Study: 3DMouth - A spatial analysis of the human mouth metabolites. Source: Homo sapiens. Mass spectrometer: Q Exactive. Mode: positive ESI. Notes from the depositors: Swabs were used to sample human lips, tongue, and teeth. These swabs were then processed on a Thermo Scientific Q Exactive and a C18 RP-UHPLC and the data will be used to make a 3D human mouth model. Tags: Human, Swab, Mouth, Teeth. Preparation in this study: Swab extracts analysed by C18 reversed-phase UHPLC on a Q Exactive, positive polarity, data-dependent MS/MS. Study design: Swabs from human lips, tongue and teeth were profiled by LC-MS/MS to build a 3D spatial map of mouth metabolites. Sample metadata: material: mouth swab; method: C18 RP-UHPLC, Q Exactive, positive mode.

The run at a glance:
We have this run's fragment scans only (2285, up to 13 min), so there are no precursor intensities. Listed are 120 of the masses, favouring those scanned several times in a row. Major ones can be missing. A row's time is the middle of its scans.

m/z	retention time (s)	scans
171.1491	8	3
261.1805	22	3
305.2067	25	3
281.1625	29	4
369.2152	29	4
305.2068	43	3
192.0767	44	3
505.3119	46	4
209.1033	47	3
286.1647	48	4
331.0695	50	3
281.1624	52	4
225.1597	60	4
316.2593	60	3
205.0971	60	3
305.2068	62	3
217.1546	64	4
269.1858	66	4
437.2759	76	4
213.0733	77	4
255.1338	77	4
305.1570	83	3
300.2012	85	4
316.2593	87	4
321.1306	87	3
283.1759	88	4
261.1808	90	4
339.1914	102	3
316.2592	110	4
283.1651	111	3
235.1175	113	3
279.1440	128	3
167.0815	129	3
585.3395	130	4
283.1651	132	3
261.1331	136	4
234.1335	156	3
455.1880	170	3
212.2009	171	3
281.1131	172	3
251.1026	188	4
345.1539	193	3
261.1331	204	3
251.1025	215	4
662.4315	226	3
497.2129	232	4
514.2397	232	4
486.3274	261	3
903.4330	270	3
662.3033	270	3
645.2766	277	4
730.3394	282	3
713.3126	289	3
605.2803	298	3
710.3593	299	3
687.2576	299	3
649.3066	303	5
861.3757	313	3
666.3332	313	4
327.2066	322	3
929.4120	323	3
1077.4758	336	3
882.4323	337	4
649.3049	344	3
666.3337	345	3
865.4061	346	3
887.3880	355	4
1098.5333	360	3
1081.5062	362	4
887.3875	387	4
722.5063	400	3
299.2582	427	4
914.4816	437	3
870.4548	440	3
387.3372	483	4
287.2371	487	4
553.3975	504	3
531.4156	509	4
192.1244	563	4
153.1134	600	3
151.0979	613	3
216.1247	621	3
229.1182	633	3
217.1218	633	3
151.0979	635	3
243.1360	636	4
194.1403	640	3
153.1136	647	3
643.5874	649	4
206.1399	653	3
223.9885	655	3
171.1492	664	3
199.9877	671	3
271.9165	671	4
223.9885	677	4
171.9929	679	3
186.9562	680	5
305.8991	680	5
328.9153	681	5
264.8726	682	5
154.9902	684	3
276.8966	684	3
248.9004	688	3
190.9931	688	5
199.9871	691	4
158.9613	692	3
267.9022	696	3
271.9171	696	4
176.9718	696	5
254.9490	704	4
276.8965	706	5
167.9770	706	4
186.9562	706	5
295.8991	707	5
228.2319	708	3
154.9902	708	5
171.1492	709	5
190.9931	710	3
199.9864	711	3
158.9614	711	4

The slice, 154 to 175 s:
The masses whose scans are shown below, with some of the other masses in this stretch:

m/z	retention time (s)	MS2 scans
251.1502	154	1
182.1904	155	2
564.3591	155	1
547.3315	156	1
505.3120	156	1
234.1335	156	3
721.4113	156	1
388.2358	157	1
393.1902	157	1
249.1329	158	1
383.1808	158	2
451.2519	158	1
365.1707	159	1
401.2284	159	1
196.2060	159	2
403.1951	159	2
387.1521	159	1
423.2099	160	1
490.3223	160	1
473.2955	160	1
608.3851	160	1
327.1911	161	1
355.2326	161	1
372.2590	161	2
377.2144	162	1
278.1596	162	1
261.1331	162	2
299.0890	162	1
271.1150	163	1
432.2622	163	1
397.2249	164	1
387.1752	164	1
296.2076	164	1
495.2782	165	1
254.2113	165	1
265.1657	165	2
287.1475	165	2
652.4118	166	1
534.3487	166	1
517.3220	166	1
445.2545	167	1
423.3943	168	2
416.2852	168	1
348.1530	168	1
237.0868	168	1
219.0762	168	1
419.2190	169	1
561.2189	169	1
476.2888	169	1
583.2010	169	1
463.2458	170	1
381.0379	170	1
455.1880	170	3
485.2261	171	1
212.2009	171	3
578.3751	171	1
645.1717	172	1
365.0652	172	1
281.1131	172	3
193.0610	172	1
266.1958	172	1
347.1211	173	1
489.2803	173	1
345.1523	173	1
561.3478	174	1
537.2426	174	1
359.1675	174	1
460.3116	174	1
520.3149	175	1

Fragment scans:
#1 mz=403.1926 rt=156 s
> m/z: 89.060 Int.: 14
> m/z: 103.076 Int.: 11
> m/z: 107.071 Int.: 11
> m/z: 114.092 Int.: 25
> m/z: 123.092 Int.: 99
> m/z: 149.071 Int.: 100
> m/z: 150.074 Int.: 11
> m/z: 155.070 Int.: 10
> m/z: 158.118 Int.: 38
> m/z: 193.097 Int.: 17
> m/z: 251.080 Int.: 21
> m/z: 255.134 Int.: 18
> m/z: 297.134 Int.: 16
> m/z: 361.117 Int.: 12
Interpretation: Fragments with one fitting formula: 123.092 C7H11N2+, 107.071 C4H11O3+, 103.076 C5H11O2+, 89.060 C4H9O2+.

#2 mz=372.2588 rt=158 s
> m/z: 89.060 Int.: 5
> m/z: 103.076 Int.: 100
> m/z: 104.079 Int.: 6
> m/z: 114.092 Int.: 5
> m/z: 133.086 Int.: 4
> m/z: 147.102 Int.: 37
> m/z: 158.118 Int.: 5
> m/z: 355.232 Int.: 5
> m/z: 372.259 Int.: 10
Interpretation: Likely COCCOCCOCCOCCOCCOCCOCCOC (C16H34O8, [M+NH4]+). Class: Organooxygen compounds.
Peak assignments:
- 89.060 C4H9O2+
- 103.076 C5H11O2+
- 133.086 C6H13O3+
- 147.102 C7H15O3+
- 158.118 C8H16NO2+
- 355.232 C16H35O8+ (NH3 lost)
- 372.259 C16H38NO8+ (precursor)
Ranked candidates for C16H34O8 [M+NH4]+:
- COCCOCCOCCOCCOCCOCCOCCOC 0.80
- something else 0.20

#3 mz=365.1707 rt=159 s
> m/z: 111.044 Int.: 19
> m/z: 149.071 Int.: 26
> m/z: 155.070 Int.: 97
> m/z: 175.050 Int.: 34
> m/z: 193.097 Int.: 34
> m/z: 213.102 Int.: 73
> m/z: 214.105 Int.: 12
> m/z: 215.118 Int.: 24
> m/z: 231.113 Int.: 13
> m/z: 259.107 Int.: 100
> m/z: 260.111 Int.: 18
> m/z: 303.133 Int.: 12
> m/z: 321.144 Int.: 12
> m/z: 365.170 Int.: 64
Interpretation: C18H25N2O6+; most likely C18H24N2O6 as [M+H]+. No structure assigned.
Peak assignments:
- 111.044 C6H7O2+
- 149.071 C8H9N2O+
- 175.050 C9H7N2O2+ (C9H18O4 lost)
- 193.097 C10H13N2O2+ (C8H12O4 lost)
- 213.102 C13H13N2O+ (C5H12O5 lost)
- 215.118 C13H15N2O+ (C5H10O5 lost)
- 231.113 C13H15N2O2+ (C5H10O4 lost)
- 259.107 C14H15N2O3+ (C4H10O3 lost)
- 303.133 C16H19N2O4+ (C2H6O2 lost)
- 321.144 C16H21N2O5+ (C2H4O lost)
- 365.170 C18H25N2O6+ (precursor)

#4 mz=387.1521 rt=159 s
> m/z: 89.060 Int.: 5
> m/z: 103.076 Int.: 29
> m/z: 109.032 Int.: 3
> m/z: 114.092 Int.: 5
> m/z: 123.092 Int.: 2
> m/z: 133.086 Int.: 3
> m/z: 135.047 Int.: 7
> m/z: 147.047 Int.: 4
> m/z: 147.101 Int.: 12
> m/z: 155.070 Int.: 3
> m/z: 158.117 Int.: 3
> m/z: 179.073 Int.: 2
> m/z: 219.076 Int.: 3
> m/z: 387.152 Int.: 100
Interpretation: Comes out with scan 3, and together they fit one molecule, C18H24N2O6, as [M+H]+ there and [M+Na]+ here. The ion is then C18H24N2NaO6+.
Peak assignments:
- 89.060 C4H9O2+
- 103.076 C5H11O2+
- 114.092 C6H12NO+
- 123.092 C7H11N2+
- 133.086 C6H13O3+
- 147.101 C7H15O3+
- 158.117 C8H16NO2+
- 219.076 C11H11N2O3+ (C7H13NaO3 lost)
- 387.152 C18H24N2NaO6+ (precursor)

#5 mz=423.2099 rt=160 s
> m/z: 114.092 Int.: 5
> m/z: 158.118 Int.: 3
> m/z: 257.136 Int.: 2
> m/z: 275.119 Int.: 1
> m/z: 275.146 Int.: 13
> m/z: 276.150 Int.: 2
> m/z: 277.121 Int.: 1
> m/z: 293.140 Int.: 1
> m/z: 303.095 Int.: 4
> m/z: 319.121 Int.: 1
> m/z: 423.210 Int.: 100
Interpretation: C19H32N2NaO7+; most likely C19H32N2O7 as [M+Na]+. No structure assigned. This ion alone may not settle the call.
Peak assignments:
- 114.092 C6H12NO+
- 158.118 C8H16NO2+
- 275.146 C11H24NaO6+ (C8H8N2O lost)
- 293.140 C16H21O5+
- 423.210 C19H32N2NaO7+ (precursor)

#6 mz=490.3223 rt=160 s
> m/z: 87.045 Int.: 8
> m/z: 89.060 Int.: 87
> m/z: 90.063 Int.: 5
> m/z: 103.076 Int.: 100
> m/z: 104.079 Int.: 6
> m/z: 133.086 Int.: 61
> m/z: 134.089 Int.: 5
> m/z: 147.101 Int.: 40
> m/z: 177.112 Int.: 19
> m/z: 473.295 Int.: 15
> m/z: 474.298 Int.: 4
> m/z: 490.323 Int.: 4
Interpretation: Likely COCCOCCOCCOCCOCCOCCOCCOCCOCCOCCO (C21H44O11, [M+NH4]+). Class: Organooxygen compounds.
Peak assignments:
- 87.045 C4H7O2+
- 89.060 C4H9O2+
- 103.076 C5H11O2+
- 133.086 C6H13O3+
- 147.101 C7H15O3+
- 177.112 C8H17O4+
- 473.295 C21H45O11+ (NH3 lost)
- 490.323 C21H48NO11+ (precursor)
Ranked candidates for C21H44O11 [M+NH4]+:
- COCCOCCOCCOCCOCCOCCOCCOCCOCCOCCO 0.75
- something else 0.25

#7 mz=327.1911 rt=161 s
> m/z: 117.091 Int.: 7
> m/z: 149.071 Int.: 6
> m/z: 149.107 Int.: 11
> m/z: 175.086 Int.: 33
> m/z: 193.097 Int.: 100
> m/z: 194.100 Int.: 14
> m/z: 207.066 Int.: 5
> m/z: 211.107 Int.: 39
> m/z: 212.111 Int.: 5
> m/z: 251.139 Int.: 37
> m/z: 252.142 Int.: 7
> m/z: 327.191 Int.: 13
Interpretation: Ranked ion formulas (unconfirmed): C16H27N2O5+ 0.38. Fragments with one fitting formula: 149.107 C9H13N2+.

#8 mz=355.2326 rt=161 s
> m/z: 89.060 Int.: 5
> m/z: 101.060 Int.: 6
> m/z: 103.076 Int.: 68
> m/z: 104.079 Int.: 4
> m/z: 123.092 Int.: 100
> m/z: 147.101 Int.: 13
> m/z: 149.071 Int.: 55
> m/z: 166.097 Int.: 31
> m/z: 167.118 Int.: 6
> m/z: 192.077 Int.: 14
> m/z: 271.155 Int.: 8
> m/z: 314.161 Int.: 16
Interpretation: Elutes with scan 2, and together they fit one molecule, C16H34O8, as [M+NH4]+ there and [M+H]+ here. So this ion is probably C16H35O8+.

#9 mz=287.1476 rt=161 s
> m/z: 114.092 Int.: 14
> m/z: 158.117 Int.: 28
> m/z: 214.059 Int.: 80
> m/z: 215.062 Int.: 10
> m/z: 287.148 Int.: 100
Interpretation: Tentative composition C13H20N4NaO2+. This ion alone may not settle the call.
Peak assignments:
- 114.092 C6H12NO+ (C7H8N3NaO lost)
- 158.117 C8H16NO2+ (C5H4N3Na lost)
- 214.059 C9H9N3NaO2+ (C4H11N lost)
- 287.148 C13H20N4NaO2+ (precursor)

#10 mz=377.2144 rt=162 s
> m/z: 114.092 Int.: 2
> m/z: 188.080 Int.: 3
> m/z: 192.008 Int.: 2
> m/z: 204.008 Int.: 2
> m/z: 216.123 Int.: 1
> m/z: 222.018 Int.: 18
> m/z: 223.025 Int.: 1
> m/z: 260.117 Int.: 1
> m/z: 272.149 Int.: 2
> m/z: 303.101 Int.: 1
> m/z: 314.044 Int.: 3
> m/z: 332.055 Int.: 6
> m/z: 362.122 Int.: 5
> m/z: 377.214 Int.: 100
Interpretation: Appears at about the same time as scan 2, and together they fit one molecule, C16H34O8, as [M+NH4]+ there and [M+Na]+ here. That would make the ion C16H34NaO8+.

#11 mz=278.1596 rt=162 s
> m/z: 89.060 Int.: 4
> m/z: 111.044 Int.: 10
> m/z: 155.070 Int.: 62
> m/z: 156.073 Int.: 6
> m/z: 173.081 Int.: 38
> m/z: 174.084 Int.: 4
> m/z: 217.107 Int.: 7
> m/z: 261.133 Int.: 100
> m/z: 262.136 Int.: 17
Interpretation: [M+NH4]+ of C12H20O6; best candidate, uncertain: 1,4,7,10-tetraoxacyclohexadecane-11,16-dione, O=C1CCCCC(=O)OCCOCCOCCO1.
Peak assignments:
- 89.060 C4H9O2+ (C8H15NO4 lost)
- 111.044 C6H7O2+
- 173.081 C8H13O4+ (C4H11NO2 lost)
- 217.107 C10H17O5+ (C2H7NO lost)
- 261.133 C12H21O6+ (NH3 lost)
Ranked candidates for C12H20O6 [M+NH4]+:
- 1,4,7,10-tetraoxacyclohexadecane-11,16-dione, O=C1CCCCC(=O)OCCOCCOCCO1 0.61
- something else 0.39

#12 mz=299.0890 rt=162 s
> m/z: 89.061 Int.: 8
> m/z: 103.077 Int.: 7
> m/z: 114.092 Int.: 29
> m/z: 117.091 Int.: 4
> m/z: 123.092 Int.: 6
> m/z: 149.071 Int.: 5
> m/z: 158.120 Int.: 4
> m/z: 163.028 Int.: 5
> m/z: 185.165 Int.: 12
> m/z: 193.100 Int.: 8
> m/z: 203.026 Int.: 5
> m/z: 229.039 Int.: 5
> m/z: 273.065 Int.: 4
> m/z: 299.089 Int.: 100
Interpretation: Comes out with scan 11, and together they fit one molecule, C12H20O6, as [M+NH4]+ there and [M+K]+ here. So this ion is probably C12H20KO6+.

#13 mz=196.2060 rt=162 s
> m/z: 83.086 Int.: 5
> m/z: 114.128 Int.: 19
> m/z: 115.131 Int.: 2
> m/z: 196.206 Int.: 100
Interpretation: Likely N,N-Dicyclohexylmethylamine, CN(C1CCCCC1)C1CCCCC1 (C13H25N, [M+H]+). Class: Organonitrogen compounds.
Peak assignments:
- 83.086 C6H11+ (C7H15N lost)
- 114.128 C7H16N+ (C6H10 lost)
- 196.206 C13H26N+ (precursor)
Ranked candidates for C13H25N [M+H]+:
- N,N-Dicyclohexylmethylamine, CN(C1CCCCC1)C1CCCCC1 0.88
- N-hept-6-enylcyclohexanamine, C=CCCCCCNC1CCCCC1 0.05
- something else 0.07

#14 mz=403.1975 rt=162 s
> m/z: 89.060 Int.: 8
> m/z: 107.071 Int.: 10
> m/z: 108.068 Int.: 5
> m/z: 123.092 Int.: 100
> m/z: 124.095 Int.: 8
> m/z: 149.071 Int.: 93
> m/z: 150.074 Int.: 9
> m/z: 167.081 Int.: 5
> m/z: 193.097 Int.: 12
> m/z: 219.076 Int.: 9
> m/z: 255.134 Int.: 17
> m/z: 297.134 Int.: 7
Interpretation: Ranked ion formulas (unconfirmed): C20H27N4O5+ 0.42. Fragments with one fitting formula: 123.092 C7H11N2+, 107.071 C4H11O3+, 89.060 C4H9O2+.

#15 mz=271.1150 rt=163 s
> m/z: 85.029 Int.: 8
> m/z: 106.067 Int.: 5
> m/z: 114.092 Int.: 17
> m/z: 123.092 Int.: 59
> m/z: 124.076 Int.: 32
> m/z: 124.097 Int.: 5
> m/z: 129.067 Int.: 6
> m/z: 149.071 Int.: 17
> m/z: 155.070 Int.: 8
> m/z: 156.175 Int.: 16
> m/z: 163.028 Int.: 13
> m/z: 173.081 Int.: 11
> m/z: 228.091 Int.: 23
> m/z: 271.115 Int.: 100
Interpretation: Ion formula C11H20NaO6+; adduct and structure open. This ion alone may not settle the call. Much of the strong signal is not assigned to this ion.

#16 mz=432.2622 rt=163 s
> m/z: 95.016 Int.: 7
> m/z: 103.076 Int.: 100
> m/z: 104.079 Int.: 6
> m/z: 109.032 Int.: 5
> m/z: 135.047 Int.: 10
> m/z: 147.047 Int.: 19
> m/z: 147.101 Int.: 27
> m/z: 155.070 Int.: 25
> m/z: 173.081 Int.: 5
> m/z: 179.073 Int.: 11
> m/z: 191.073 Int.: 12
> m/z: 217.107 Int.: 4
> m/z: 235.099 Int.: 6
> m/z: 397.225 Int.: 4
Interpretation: Fragments with one fitting formula: 103.076 C5H11O2+.

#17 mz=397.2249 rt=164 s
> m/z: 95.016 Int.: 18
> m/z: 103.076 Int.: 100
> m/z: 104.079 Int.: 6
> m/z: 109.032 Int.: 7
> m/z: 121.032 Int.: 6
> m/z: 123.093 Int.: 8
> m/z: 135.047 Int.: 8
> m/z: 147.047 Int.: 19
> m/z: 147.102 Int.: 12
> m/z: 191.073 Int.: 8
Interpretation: Ranked ion formulas (unconfirmed): C18H37O7S+ 0.10. Fragments with one fitting formula: 103.076 C5H11O2+.

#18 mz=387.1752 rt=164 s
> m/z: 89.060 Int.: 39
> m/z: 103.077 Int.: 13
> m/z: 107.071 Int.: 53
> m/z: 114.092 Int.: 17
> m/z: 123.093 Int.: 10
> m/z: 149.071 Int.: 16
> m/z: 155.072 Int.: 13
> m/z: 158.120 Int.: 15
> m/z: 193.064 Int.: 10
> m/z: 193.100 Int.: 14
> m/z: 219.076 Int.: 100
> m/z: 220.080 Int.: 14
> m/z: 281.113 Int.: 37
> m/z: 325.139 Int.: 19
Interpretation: Tentative composition C17H27N2O8+.

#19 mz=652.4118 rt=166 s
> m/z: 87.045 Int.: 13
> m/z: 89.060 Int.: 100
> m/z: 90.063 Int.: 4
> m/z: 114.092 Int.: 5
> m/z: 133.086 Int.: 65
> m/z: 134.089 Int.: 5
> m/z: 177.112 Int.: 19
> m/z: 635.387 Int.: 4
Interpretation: Tentative composition C28H62NO15+. Class: Organooxygen compounds.
Peak assignments:
- 87.045 C4H7O2+
- 89.060 C4H9O2+
- 133.086 C6H13O3+
- 177.112 C8H17O4+
- 635.387 C28H59O15+ (NH3 lost)

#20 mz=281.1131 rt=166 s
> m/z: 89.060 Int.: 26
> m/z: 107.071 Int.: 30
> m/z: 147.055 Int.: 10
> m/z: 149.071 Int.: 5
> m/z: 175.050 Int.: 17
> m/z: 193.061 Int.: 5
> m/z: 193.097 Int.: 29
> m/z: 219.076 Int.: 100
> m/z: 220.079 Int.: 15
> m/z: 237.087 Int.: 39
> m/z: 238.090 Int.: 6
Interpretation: Ranked ion formulas (unconfirmed): C13H17N2O5+ 0.85. The first would be C13H16N2O5 as [M+H]+. Under C13H17N2O5+: assigned ions: 237.087 C11H13N2O4+, 219.076 C11H11N2O3+, 193.097 C10H13N2O2+, 193.061 C9H9N2O3+, 175.050 C9H7N2O2+, 149.071 C8H9N2O+, 147.055 C8H7N2O+, 107.071 C4H11O3+, 89.060 C4H9O2+.

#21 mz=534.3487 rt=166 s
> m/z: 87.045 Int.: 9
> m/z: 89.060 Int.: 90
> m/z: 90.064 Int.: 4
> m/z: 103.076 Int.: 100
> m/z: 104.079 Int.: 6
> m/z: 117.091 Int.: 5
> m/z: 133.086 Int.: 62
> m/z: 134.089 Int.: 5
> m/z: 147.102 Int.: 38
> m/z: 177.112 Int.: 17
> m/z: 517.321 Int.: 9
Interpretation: Likely COCCOCCOCCOCCOCCOCCOCCOCCOCCOCCOCCO (C23H48O12, [M+NH4]+). Class: Organooxygen compounds.
Peak assignments:
- 87.045 C4H7O2+
- 89.060 C4H9O2+
- 103.076 C5H11O2+
- 117.091 C6H13O2+
- 133.086 C6H13O3+
- 147.102 C7H15O3+
- 177.112 C8H17O4+
- 517.321 C23H49O12+ (NH3 lost)
Ranked candidates for C23H48O12 [M+NH4]+:
- COCCOCCOCCOCCOCCOCCOCCOCCOCCOCCOCCO 0.77
- something else 0.23

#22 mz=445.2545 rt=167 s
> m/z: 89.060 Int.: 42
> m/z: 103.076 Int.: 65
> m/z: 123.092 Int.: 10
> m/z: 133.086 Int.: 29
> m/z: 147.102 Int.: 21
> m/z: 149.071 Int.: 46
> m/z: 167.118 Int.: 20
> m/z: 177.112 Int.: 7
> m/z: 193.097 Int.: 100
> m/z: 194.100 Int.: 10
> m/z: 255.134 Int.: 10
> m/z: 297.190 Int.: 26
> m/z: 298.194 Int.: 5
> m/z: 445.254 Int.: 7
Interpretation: Ranked ion formulas (unconfirmed): C21H37N2O8+ 0.35. Fragments with one fitting formula: 123.092 C7H11N2+, 103.076 C5H11O2+, 89.060 C4H9O2+. Commonly read as 89.060 (polyethylene glycol unit), though other structures fit.

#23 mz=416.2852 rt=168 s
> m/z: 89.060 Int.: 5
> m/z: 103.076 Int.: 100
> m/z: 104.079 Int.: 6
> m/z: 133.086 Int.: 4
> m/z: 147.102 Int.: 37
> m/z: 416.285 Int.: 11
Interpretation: Likely COCCOCCOCCOCCOCCOCCOCCOCCOC (C18H38O9, [M+NH4]+). Class: Organooxygen compounds.
Peak assignments:
- 89.060 C4H9O2+
- 103.076 C5H11O2+
- 133.086 C6H13O3+
- 147.102 C7H15O3+
- 416.285 C18H42NO9+ (precursor)
Ranked candidates for C18H38O9 [M+NH4]+:
- COCCOCCOCCOCCOCCOCCOCCOCCOC 0.79
- something else 0.21

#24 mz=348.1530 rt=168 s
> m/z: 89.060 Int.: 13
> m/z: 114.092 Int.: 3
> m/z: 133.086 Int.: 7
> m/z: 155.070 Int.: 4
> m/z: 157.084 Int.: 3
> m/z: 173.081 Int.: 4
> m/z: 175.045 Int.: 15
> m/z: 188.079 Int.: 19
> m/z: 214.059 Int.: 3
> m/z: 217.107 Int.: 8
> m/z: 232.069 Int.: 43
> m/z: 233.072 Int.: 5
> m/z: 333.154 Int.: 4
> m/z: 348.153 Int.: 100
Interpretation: Ranked ion formulas (unconfirmed): C15H23N3NaO5+ 0.09. Fragments with one fitting formula: 89.060 C4H9O2+. Commonly read as 89.060 (polyethylene glycol unit), though other structures fit.

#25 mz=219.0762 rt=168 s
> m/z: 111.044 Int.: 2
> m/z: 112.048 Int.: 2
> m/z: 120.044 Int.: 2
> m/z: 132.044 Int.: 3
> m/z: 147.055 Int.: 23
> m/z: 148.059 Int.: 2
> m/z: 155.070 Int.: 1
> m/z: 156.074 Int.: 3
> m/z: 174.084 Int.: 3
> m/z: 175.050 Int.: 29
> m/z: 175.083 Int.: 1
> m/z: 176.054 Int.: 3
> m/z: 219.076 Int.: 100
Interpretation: C11H11N2O3+; most likely C11H10N2O3 as [M+H]+. No structure assigned.
Peak assignments:
- 111.044 C6H7O2+ (C5H4N2O lost)
- 120.044 C7H6NO+ (C4H5NO2 lost)
- 132.044 C8H6NO+ (C3H5NO2 lost)
- 147.055 C8H7N2O+ (C3H4O2 lost)
- 175.050 C9H7N2O2+ (C2H4O lost)
- 219.076 C11H11N2O3+ (precursor)

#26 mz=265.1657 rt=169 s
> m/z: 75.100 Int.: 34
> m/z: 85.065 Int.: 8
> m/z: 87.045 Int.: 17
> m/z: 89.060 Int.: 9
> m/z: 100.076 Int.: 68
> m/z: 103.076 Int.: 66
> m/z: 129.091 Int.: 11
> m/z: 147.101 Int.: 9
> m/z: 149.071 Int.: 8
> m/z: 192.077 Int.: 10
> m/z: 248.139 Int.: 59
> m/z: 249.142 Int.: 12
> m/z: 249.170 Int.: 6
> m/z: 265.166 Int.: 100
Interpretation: C13H21N4O2+; most likely C13H20N4O2 as [M+H]+. No structure assigned.
Peak assignments:
- 85.065 C5H9O+ (C8H12N4O lost)
- 87.045 C4H7O2+ (C9H14N4 lost)
- 100.076 C5H10NO+ (C8H11N3O lost)
- 103.076 C5H11O2+ (C8H10N4 lost)
- 129.091 C7H13O2+ (C6H8N4 lost)
- 149.071 C8H9N2O+ (C5H12N2O lost)
- 192.077 C9H10N3O2+ (C4H11N lost)
- 248.139 C13H18N3O2+ (NH3 lost)
- 265.166 C13H21N4O2+ (precursor)

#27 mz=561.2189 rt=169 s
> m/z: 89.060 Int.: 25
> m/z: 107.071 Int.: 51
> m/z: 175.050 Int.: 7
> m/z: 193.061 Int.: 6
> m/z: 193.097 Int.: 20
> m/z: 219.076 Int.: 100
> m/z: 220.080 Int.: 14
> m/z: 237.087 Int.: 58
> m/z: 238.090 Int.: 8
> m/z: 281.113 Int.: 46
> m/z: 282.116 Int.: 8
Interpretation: Fragments with one fitting formula: 107.071 C4H11O3+, 89.060 C4H9O2+. Commonly read as 89.060 (polyethylene glycol unit), though other structures fit.

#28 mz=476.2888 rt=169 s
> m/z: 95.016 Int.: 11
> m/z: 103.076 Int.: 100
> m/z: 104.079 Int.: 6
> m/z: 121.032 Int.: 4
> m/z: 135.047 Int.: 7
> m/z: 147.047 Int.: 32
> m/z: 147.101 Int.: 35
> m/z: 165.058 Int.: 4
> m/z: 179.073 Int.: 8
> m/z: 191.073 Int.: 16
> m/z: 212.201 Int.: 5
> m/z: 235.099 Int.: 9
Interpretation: Tentative composition C20H46NO9S+.
Peak assignments:
- 95.016 C2H7O2S+
- 103.076 C5H11O2+
- 121.032 C4H9O2S+
- 135.047 C5H11O2S+
- 147.047 C6H11O2S+
- 147.101 C7H15O3+
- 212.201 C13H26NO+

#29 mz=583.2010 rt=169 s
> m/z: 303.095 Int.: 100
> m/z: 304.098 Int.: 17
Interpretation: Ranked ion formulas (unconfirmed): C22H35N2O16+ 0.14.

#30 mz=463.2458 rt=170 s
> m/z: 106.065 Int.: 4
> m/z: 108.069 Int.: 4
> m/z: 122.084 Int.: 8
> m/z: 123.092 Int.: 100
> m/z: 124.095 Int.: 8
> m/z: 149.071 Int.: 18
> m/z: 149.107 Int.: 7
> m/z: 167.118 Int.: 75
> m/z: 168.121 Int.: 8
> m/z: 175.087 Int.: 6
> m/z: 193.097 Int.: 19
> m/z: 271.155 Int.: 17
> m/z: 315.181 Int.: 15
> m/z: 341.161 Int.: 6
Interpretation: C25H31N6O3+; most likely C25H30N6O3 as [M+H]+. No structure assigned. Class: Benzene and substituted derivatives.
Peak assignments:
- 106.065 C7H8N+
- 123.092 C7H11N2+
- 149.071 C8H9N2O+
- 149.107 C9H13N2+
- 167.118 C9H15N2O+
- 175.087 C10H11N2O+
- 193.097 C10H13N2O2+
- 271.155 C15H19N4O+ (C10H12N2O2 lost)
- 315.181 C17H23N4O2+ (C8H8N2O lost)
- 341.161 C18H21N4O3+ (C7H10N2 lost)

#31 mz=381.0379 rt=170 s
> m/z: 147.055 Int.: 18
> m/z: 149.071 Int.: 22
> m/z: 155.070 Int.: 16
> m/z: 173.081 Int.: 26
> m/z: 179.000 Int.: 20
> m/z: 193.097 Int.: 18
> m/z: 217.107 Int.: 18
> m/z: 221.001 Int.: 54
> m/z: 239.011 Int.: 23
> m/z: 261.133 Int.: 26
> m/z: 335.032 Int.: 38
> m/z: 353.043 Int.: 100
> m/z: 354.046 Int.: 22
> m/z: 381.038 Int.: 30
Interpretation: Likely metal adduct ion.

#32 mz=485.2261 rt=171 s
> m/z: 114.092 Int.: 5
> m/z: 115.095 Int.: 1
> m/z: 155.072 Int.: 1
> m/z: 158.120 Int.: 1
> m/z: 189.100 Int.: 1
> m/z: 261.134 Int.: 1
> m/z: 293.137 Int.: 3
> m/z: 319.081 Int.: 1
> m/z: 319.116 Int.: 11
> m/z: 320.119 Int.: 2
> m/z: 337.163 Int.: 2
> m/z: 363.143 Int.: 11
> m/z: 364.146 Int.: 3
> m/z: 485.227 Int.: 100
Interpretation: Comes out with scan 30, and the two masses fit one molecule, C25H30N6O3, as [M+H]+ there and [M+Na]+ here. The ion is then C25H30N6NaO3+.
Peak assignments:
- 114.092 C6H12NO+
- 319.081 C15H12N4NaO3+ (C10H18N2 lost)
- 319.116 C16H16N4NaO2+ (C9H14N2O lost)
- 337.163 C17H22N4NaO2+ (C8H8N2O lost)
- 363.143 C18H20N4NaO3+ (C7H10N2 lost)
- 485.227 C25H30N6NaO3+ (precursor)

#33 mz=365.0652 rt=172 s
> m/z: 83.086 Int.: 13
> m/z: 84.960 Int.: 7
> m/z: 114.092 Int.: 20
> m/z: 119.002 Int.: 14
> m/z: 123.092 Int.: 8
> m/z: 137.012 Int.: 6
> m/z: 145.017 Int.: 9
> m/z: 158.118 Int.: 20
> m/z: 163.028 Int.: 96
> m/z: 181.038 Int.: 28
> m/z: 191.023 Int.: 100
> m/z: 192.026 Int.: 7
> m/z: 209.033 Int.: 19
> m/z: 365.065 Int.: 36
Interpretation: Fragments with one fitting formula: 123.092 C7H11N2+, 83.086 C6H11+.

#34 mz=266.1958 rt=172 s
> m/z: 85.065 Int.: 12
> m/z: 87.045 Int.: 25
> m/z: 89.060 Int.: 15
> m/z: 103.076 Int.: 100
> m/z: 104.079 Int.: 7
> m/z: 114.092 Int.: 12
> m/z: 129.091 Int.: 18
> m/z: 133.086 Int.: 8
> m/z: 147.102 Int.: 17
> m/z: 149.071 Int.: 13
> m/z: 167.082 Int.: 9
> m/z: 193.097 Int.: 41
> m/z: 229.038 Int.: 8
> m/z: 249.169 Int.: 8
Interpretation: Tentative composition C12H28NO5+.
Peak assignments:
- 85.065 C5H9O+
- 87.045 C4H7O2+
- 89.060 C4H9O2+ (C8H19NO3 lost)
- 103.076 C5H11O2+ (C7H17NO3 lost)
- 129.091 C7H13O2+
- 133.086 C6H13O3+ (C6H15NO2 lost)
- 147.102 C7H15O3+ (C5H13NO2 lost)
- 249.169 C12H25O5+ (NH3 lost)
Ranked candidates for C12H24O5 [M+NH4]+:
- 3-[2-[2-[2-(2-methoxyethoxy)ethoxy]ethoxy]ethoxy]prop-1-ene, C=CCOCCOCCOCCOCCOC 0.28
- something else 0.72

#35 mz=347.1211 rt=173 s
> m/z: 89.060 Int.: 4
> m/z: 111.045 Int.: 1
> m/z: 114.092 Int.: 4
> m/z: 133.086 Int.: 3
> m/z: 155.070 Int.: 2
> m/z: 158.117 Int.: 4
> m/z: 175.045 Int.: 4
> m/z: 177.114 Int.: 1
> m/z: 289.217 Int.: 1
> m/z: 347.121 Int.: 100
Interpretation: Ranked ion formulas (unconfirmed): C15H18F3N2O4+ 0.13. Fragments with one fitting formula: 89.060 C4H9O2+. Commonly read as 89.060 (polyethylene glycol unit), though other structures fit.

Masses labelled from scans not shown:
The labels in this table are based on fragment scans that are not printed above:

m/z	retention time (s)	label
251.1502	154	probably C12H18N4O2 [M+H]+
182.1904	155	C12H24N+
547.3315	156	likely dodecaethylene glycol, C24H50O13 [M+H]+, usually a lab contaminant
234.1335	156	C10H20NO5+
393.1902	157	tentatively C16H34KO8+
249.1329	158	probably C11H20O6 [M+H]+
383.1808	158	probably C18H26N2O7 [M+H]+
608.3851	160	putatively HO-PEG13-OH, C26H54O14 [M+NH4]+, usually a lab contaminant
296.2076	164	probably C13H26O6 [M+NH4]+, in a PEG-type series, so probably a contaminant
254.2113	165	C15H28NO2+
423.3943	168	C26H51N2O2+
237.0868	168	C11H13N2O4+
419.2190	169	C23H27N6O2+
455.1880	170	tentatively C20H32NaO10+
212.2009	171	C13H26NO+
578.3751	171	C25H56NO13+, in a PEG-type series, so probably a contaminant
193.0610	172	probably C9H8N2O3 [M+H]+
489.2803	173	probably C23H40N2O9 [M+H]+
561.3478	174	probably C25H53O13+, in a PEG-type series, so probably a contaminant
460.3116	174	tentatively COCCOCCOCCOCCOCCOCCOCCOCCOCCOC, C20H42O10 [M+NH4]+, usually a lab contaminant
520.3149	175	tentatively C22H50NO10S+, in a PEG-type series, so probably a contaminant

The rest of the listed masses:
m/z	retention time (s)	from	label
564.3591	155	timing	probably [M+NH4]+ of the molecule that gives 547.3315 (likely dodecaethylene glycol), usually a lab contaminant
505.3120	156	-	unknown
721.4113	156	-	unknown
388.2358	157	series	likely an ethoxylated polymer, one of a series 44.026 Da apart in neutral mass
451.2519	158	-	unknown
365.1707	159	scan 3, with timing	probably [M+H]+ of the molecule that gives 387.1521 (C18H24N2O6)
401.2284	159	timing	probably [M+H]+ of the molecule that gives 423.2099 (C19H32N2O7)
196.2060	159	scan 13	likely N,N-Dicyclohexylmethylamine, C13H25N [M+H]+, usually a lab contaminant
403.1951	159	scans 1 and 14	unknown
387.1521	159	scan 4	probably C18H24N2O6 [M+Na]+
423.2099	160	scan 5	probably C19H32N2O7 [M+Na]+
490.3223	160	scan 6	likely COCCOCCOCCOCCOCCOCCOCCOCCOCCOCCO, C21H44O11 [M+NH4]+, usually a lab contaminant
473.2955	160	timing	probably [M+H]+ of the molecule that gives 490.3223 (likely COCCOCCOCCOCCOCCOCCOCCOCCOCCOCCO), usually a lab contaminant
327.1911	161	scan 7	unknown
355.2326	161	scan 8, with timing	probably [M+H]+ of the molecule that gives 372.2590 (likely COCCOCCOCCOCCOCCOCCOCCOC), usually a lab contaminant
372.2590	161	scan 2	likely COCCOCCOCCOCCOCCOCCOCCOC, C16H34O8 [M+NH4]+, usually a lab contaminant
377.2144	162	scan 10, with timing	probably [M+Na]+ of the molecule that gives 372.2590 (likely COCCOCCOCCOCCOCCOCCOCCOC), usually a lab contaminant
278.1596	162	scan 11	tentatively 1,4,7,10-tetraoxacyclohexadecane-11,16-dione, C12H20O6 [M+NH4]+, usually a lab contaminant
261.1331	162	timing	probably [M+H]+ of the molecule that gives 278.1596 (tentatively 1,4,7,10-tetraoxacyclohexadecane-11,16-dione), usually a lab contaminant
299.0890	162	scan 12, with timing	probably [M+K]+ of the molecule that gives 278.1596 (tentatively 1,4,7,10-tetraoxacyclohexadecane-11,16-dione), usually a lab contaminant
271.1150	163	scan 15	probably C11H20NaO6+ (the spectrum may be mixed)
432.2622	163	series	likely an ethoxylated polymer, one of a series 44.026 Da apart in neutral mass
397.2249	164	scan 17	unknown
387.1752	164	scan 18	tentatively C17H27N2O8+
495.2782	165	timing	probably [M+Na]+ of the molecule that gives 490.3223 (likely COCCOCCOCCOCCOCCOCCOCCOCCOCCOCCO), usually a lab contaminant
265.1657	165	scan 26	probably C13H20N4O2 [M+H]+
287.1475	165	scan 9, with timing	probably [M+Na]+ of the molecule that gives 265.1657 (C13H20N4O2)
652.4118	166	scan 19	tentatively C28H62NO15+
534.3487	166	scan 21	likely COCCOCCOCCOCCOCCOCCOCCOCCOCCOCCOCCO, C23H48O12 [M+NH4]+, usually a lab contaminant
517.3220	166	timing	probably [M+H]+ of the molecule that gives 534.3487 (likely COCCOCCOCCOCCOCCOCCOCCOCCOCCOCCOCCO), usually a lab contaminant
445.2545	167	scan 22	unknown
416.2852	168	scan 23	likely COCCOCCOCCOCCOCCOCCOCCOCCOC, C18H38O9 [M+NH4]+, usually a lab contaminant
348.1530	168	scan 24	unknown
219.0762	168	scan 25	probably C11H10N2O3 [M+H]+
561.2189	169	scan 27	unknown
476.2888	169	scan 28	tentatively C20H46NO9S+, in a PEG-type series, so probably a contaminant
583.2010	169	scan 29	unknown
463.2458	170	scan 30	probably C25H30N6O3 [M+H]+
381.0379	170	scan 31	probably a metal adduct ion
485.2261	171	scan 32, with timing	probably [M+Na]+ of the molecule that gives 463.2458 (C25H30N6O3)
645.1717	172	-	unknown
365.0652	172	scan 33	unknown
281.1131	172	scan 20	unknown
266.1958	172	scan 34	tentatively C12H28NO5+, in a PEG-type series, so probably a contaminant
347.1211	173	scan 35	unknown
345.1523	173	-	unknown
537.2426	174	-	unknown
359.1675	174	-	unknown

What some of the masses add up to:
- At 156 s, 2 masses probably come from one molecule, likely dodecaethylene glycol (C24H50O13), usually a lab contaminant: 547.3315 [M+H]+ and 564.3591 [M+NH4]+.
- At 159 s, 2 masses probably come from one molecule, C18H24N2O6: 387.1521 [M+Na]+ and 365.1707 [M+H]+.
- At 160 s, 2 masses probably come from one molecule, C19H32N2O7: 423.2099 [M+Na]+ and 401.2284 [M+H]+.
- At 160 s, 3 masses probably come from one molecule, likely COCCOCCOCCOCCOCCOCCOCCOCCOCCOCCO (C21H44O11), usually a lab contaminant: 490.3223 [M+NH4]+, 473.2955 [M+H]+ and 495.2782 [M+Na]+.
- At 161 s, 3 masses probably come from one molecule, likely COCCOCCOCCOCCOCCOCCOCCOC (C16H34O8), usually a lab contaminant: 372.2590 [M+NH4]+, 355.2326 [M+H]+ and 377.2144 [M+Na]+.
- At 162 s, 3 masses probably come from one molecule, tentatively 1,4,7,10-tetraoxacyclohexadecane-11,16-dione (C12H20O6), usually a lab contaminant: 278.1596 [M+NH4]+, 261.1331 [M+H]+ and 299.0890 [M+K]+.
- At 165 s, 2 masses probably come from one molecule, C13H20N4O2: 265.1657 [M+H]+ and 287.1475 [M+Na]+.
- At 166 s, 2 masses probably come from one molecule, likely COCCOCCOCCOCCOCCOCCOCCOCCOCCOCCOCCO (C23H48O12), usually a lab contaminant: 534.3487 [M+NH4]+ and 517.3220 [M+H]+.
- At 170 s, 2 masses probably come from one molecule, C25H30N6O3: 463.2458 [M+H]+ and 485.2261 [M+Na]+.